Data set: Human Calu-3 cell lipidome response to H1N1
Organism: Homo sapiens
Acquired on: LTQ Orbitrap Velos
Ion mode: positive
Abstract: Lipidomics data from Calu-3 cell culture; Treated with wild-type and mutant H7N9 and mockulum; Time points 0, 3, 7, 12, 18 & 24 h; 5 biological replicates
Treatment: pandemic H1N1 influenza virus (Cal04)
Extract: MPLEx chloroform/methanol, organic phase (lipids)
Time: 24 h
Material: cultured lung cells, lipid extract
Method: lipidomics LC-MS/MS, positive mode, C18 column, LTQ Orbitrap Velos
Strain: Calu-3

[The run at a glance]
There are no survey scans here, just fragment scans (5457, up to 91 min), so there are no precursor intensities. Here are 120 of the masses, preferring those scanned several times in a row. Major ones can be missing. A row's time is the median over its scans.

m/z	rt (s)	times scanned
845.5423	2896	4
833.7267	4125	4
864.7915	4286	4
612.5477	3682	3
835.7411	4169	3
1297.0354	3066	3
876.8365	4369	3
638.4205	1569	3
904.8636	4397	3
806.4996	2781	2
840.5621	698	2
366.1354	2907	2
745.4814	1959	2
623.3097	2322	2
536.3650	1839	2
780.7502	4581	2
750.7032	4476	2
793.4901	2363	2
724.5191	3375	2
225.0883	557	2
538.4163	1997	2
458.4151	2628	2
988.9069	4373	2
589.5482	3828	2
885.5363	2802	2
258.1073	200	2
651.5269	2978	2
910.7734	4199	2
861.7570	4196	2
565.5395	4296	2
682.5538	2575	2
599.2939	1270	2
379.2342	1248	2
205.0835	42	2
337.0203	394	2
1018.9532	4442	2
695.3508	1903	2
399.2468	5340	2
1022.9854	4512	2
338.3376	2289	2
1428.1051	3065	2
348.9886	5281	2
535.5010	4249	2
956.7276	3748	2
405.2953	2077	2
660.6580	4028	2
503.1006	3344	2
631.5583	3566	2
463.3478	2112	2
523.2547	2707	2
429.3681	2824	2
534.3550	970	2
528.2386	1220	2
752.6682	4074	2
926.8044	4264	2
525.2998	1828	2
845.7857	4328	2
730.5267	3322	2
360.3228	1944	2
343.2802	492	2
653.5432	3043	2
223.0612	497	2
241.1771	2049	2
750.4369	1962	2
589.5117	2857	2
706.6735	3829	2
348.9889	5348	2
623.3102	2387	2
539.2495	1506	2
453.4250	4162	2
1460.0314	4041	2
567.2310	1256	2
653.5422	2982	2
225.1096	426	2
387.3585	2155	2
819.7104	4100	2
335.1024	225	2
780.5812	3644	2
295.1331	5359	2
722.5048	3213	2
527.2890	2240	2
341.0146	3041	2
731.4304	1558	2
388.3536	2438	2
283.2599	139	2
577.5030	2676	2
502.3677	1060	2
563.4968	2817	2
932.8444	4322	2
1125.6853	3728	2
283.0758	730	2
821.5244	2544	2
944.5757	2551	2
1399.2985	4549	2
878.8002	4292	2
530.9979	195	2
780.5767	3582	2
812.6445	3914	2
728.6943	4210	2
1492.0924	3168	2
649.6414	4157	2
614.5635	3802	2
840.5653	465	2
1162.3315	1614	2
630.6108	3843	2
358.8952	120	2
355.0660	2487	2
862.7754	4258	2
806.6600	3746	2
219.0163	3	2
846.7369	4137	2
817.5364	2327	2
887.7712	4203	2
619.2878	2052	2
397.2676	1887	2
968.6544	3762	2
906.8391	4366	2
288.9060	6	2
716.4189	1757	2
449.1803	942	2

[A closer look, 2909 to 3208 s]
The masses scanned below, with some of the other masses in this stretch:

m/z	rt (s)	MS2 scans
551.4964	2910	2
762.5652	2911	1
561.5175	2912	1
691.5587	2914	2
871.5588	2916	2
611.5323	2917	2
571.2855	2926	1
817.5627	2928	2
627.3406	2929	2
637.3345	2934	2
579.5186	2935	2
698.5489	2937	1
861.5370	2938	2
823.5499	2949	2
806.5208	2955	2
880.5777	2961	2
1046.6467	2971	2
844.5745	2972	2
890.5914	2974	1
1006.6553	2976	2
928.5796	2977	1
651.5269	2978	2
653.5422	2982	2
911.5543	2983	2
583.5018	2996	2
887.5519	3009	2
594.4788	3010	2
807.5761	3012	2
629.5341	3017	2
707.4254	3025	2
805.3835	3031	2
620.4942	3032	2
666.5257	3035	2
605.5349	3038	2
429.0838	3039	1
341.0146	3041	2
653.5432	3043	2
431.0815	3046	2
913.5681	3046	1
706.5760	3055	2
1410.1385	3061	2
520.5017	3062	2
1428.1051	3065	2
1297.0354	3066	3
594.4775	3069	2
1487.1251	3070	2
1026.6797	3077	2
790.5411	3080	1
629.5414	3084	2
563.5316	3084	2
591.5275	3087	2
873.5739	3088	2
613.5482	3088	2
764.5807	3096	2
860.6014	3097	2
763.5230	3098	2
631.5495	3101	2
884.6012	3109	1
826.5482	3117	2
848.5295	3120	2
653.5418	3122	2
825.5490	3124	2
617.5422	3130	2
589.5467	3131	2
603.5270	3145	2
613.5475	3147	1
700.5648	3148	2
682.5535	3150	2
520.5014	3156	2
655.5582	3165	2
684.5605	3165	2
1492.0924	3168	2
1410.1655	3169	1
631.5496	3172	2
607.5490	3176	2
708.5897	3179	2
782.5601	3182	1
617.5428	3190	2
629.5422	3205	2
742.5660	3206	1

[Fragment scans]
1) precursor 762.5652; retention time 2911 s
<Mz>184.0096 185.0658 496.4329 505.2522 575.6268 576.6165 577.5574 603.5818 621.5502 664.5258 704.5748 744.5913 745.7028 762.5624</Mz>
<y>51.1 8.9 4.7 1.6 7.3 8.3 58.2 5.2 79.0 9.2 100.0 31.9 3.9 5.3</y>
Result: Ion formula probably C41H81NO9P+.

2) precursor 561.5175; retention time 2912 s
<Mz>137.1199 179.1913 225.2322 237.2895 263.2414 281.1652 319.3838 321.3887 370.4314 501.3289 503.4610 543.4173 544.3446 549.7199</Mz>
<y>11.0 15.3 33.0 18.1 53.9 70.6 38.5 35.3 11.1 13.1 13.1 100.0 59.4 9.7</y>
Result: No formula scored well. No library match.

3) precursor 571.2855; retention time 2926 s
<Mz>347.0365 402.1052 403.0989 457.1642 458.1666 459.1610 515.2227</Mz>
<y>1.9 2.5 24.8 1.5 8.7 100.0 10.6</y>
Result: Neutral losses: C4H8 to 515.2227. Candidate ion formulas, none certain: C27H43N2O11+ 0.18. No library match.

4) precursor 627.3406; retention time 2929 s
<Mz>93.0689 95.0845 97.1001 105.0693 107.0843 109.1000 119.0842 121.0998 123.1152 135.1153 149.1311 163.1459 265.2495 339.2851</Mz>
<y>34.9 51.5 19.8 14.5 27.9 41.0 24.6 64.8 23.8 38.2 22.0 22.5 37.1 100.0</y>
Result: Small ions: 105.0693 C8H9+. No formula scored well. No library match.

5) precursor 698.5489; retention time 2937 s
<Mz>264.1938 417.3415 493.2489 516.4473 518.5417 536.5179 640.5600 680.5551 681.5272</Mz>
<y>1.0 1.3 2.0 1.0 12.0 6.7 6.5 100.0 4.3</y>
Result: Reads as inorganic or metal-containing ion.

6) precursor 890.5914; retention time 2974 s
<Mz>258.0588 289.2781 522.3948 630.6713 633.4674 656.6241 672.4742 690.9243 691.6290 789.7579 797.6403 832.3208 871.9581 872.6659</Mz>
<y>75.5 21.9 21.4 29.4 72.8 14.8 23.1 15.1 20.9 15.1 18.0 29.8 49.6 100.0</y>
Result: Ion formula probably C50H85NO10P+.

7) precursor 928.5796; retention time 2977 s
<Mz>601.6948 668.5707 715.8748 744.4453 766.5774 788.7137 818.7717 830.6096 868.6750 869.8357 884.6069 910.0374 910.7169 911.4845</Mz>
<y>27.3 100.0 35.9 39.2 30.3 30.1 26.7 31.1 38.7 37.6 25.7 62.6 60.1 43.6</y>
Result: Ion formula probably C52H82NO13+. This scan alone may not settle the call. Much of the strong signal is not assigned to this ion.

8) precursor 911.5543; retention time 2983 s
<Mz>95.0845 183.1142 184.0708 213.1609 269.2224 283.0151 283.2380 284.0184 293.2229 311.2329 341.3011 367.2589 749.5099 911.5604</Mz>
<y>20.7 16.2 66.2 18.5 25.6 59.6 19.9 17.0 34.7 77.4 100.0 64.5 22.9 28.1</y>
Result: No formula scored well. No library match.

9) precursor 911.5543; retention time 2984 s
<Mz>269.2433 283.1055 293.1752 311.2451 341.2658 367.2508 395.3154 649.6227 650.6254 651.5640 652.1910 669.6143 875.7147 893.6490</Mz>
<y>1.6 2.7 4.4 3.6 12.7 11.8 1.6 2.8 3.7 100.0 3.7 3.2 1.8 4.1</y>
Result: Ion formula probably C52H79O13+. This ion alone may not settle the call. Much of the strong signal is not assigned to this ion.

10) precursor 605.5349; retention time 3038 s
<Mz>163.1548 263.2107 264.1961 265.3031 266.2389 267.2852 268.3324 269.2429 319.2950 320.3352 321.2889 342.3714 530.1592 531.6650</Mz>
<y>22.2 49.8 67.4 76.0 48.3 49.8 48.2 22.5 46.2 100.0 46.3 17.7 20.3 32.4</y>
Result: Small ions: 163.1548 C6H19N4O+. No formula scored well. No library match.

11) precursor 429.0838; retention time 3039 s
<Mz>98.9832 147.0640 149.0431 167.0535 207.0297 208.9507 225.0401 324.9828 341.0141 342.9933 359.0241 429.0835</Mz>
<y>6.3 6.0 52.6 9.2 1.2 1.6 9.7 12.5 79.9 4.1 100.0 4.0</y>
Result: Reads as magnesium adduct ion (MgC18H19N3O6S+).

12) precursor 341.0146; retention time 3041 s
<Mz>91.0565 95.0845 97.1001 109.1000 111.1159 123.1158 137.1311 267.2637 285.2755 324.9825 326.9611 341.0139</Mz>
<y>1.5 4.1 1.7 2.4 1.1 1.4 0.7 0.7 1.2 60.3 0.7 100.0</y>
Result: Candidate ion formulas, none certain: C13H9O11+ 0.30. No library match.

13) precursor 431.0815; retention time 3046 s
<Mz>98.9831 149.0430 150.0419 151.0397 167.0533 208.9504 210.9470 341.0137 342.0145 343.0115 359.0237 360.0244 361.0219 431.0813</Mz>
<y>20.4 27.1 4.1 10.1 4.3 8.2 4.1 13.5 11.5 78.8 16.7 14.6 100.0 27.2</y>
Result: Reads as inorganic or metal-containing ion. This scan alone may not settle the call.

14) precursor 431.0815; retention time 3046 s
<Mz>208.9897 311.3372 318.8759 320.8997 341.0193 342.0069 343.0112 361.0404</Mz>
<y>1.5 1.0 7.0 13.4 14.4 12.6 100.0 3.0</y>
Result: Reads as inorganic or metal-containing ion. This scan alone may not settle the call.

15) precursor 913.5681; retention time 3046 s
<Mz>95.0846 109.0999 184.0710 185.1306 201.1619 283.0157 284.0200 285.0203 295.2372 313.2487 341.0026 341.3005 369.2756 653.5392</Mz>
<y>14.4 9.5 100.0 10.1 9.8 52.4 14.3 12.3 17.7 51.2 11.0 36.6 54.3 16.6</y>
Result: Small ions: 95.0846 C7H11+. No formula scored well. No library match.

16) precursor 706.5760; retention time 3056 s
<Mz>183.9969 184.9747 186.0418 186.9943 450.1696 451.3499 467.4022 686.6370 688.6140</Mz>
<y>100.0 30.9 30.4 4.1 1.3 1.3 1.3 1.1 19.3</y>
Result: Ion formula C39H81NO7P+; adduct and structure open. This scan alone may not settle the call. Much of the strong signal is not assigned to this ion.

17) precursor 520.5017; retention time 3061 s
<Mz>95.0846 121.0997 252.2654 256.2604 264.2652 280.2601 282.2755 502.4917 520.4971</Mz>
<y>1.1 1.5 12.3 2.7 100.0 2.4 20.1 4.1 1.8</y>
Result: Ion formula probably C34H64NO2+. What was isolated is the M+2 isotope of that ion.

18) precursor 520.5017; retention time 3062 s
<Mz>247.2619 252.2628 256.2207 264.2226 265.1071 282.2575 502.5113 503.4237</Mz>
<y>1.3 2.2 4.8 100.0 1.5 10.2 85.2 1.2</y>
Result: Ion formula probably C34H64NO2+. What was isolated is the M+2 isotope of that ion.

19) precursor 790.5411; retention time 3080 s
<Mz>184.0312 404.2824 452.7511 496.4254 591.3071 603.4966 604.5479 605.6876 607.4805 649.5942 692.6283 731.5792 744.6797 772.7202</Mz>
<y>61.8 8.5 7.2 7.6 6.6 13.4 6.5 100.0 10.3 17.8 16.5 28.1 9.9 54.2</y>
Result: Ion formula probably C45H77NO8P+. This scan alone may not settle the call. Much of the strong signal is not assigned to this ion.

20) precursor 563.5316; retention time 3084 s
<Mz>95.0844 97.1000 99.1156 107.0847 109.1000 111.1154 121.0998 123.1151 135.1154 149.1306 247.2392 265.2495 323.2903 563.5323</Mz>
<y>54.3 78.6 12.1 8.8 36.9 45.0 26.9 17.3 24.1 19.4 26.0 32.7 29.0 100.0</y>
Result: Small ions: 107.0847 C8H11+. No formula scored well. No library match.

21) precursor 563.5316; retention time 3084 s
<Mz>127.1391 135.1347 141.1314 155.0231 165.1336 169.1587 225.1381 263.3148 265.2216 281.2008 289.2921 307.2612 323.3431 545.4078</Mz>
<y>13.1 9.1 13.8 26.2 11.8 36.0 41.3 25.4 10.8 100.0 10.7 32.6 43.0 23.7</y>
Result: Candidate ion formulas, none certain: C39H67N2+ 0.15. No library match.

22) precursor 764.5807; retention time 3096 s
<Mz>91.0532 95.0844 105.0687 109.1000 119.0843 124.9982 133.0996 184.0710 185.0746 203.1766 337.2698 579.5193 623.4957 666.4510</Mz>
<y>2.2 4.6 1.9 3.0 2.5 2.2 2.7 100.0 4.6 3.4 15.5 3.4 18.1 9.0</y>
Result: Ion formula probably C41H83NO9P+. This scan alone may not settle the call.

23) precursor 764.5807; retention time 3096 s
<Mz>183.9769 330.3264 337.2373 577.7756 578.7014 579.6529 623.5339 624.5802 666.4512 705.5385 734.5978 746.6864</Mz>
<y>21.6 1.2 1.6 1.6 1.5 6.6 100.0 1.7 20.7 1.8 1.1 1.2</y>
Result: Ion formula probably C41H83NO9P+. This scan alone may not settle the call.
Peak assignments:
623.5339 C35H76O6P+

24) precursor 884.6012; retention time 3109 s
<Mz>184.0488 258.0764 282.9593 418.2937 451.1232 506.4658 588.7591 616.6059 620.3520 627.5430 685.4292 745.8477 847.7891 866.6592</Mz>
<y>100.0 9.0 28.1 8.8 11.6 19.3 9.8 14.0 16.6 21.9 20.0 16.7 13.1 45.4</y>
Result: Ion formula probably C48H87NO11P+. This scan alone may not settle the call.
Peak assignments:
258.0764 C14H12NO4+
418.2937 C25H40NO4+
685.4292 C36H64NO9P+•

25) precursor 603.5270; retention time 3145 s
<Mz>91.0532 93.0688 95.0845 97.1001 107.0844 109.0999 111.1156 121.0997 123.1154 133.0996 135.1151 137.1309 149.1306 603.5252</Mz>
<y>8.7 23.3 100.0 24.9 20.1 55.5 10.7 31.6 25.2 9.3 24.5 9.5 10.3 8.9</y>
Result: Ion formula probably C39H69O4+. What was isolated is the M+2 isotope of that ion.

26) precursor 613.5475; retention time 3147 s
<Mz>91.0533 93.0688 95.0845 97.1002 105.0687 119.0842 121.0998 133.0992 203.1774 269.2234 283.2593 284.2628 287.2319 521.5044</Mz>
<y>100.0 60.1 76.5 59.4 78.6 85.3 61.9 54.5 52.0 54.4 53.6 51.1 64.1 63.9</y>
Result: No formula scored well. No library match.

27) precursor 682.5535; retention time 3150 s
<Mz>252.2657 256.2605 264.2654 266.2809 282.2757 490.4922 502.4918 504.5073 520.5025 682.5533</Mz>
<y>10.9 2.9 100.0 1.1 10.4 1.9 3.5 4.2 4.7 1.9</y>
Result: Reads as inorganic or metal-containing ion. This scan alone may not settle the call.

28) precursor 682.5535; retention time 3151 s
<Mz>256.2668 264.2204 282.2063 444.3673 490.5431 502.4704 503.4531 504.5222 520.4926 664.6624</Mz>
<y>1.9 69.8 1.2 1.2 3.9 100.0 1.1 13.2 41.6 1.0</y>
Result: Reads as inorganic or metal-containing ion. This scan alone may not settle the call.

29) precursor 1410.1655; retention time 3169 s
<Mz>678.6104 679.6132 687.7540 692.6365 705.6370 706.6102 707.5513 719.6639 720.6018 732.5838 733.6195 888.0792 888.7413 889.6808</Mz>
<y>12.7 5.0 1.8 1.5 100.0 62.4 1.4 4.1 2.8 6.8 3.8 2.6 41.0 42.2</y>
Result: Ion formula probably C78H163N4O12P2+. This ion alone may not settle the call. Much of the strong signal is not assigned to this ion.

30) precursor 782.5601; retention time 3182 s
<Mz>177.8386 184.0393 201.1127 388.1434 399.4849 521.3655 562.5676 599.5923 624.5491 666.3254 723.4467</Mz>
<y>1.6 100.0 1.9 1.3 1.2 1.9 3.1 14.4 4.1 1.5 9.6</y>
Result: Ion formula probably C42H80NNaO8P+. What was isolated is the M+2 isotope of that ion.

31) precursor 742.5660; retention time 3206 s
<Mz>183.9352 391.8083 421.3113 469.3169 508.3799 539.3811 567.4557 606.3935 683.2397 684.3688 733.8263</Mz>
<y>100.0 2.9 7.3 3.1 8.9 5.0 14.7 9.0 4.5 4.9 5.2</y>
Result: Ion formula probably C40H80NNaO7P+. What was isolated is the M+2 isotope of that ion.

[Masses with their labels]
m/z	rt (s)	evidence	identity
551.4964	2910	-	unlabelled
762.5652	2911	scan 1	tentatively C41H81NO9P+
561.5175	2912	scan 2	unlabelled
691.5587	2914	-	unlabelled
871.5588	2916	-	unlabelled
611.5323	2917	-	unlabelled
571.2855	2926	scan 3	unlabelled
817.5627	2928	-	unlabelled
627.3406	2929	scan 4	unlabelled
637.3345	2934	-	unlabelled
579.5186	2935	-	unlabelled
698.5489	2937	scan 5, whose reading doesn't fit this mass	unlabelled
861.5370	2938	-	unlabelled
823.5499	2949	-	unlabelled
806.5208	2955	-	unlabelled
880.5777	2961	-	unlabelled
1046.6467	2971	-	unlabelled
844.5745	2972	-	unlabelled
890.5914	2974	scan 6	tentatively C50H85NO10P+
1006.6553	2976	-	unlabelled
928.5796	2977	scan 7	tentatively C52H82NO13+ (the spectrum may be mixed)
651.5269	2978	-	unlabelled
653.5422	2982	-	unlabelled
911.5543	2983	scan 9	tentatively C52H79O13+ (the spectrum may be mixed)
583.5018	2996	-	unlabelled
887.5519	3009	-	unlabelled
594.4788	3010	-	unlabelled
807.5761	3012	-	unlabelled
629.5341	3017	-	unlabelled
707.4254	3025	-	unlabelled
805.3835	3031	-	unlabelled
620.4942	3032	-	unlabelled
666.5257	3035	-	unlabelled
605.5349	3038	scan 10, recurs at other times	unlabelled (perhaps background, or a peak's tail)
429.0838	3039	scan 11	probably a magnesium adduct ion
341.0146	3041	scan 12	unlabelled
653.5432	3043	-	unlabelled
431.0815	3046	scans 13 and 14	probably an inorganic or metal-containing ion
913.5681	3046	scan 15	unlabelled
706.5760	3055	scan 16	probably C39H81NO7P+ (the spectrum may be mixed)
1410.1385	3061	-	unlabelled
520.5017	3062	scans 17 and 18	perhaps an isotope peak of C34H64NO2+
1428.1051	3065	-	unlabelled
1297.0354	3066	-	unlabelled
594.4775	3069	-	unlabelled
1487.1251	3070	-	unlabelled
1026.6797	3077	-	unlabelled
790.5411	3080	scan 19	tentatively C45H77NO8P+ (the spectrum may be mixed)
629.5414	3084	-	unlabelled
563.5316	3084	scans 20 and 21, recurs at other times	unlabelled (perhaps background, or a peak's tail)
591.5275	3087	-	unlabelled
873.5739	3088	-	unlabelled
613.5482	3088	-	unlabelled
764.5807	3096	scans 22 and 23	tentatively C41H83NO9P+
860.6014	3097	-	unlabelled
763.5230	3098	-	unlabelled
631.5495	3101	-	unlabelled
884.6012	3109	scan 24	tentatively C48H87NO11P+
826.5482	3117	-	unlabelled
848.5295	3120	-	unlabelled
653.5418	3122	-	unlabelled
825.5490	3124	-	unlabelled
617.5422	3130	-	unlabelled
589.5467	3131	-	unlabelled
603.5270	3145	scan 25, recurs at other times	perhaps an isotope peak of C39H69O4+ (perhaps background, or a peak's tail)
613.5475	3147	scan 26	unlabelled
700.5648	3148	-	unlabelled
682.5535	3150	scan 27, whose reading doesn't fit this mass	unlabelled
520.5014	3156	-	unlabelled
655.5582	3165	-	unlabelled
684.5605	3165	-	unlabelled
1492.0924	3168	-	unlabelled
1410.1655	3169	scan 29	tentatively C78H163N4O12P2+ (the spectrum may be mixed)
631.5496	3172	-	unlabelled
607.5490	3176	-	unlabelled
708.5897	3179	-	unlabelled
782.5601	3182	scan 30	perhaps an isotope peak of C42H80NNaO8P+
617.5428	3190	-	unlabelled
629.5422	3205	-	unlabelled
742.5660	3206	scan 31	perhaps an isotope peak of C40H80NNaO7P+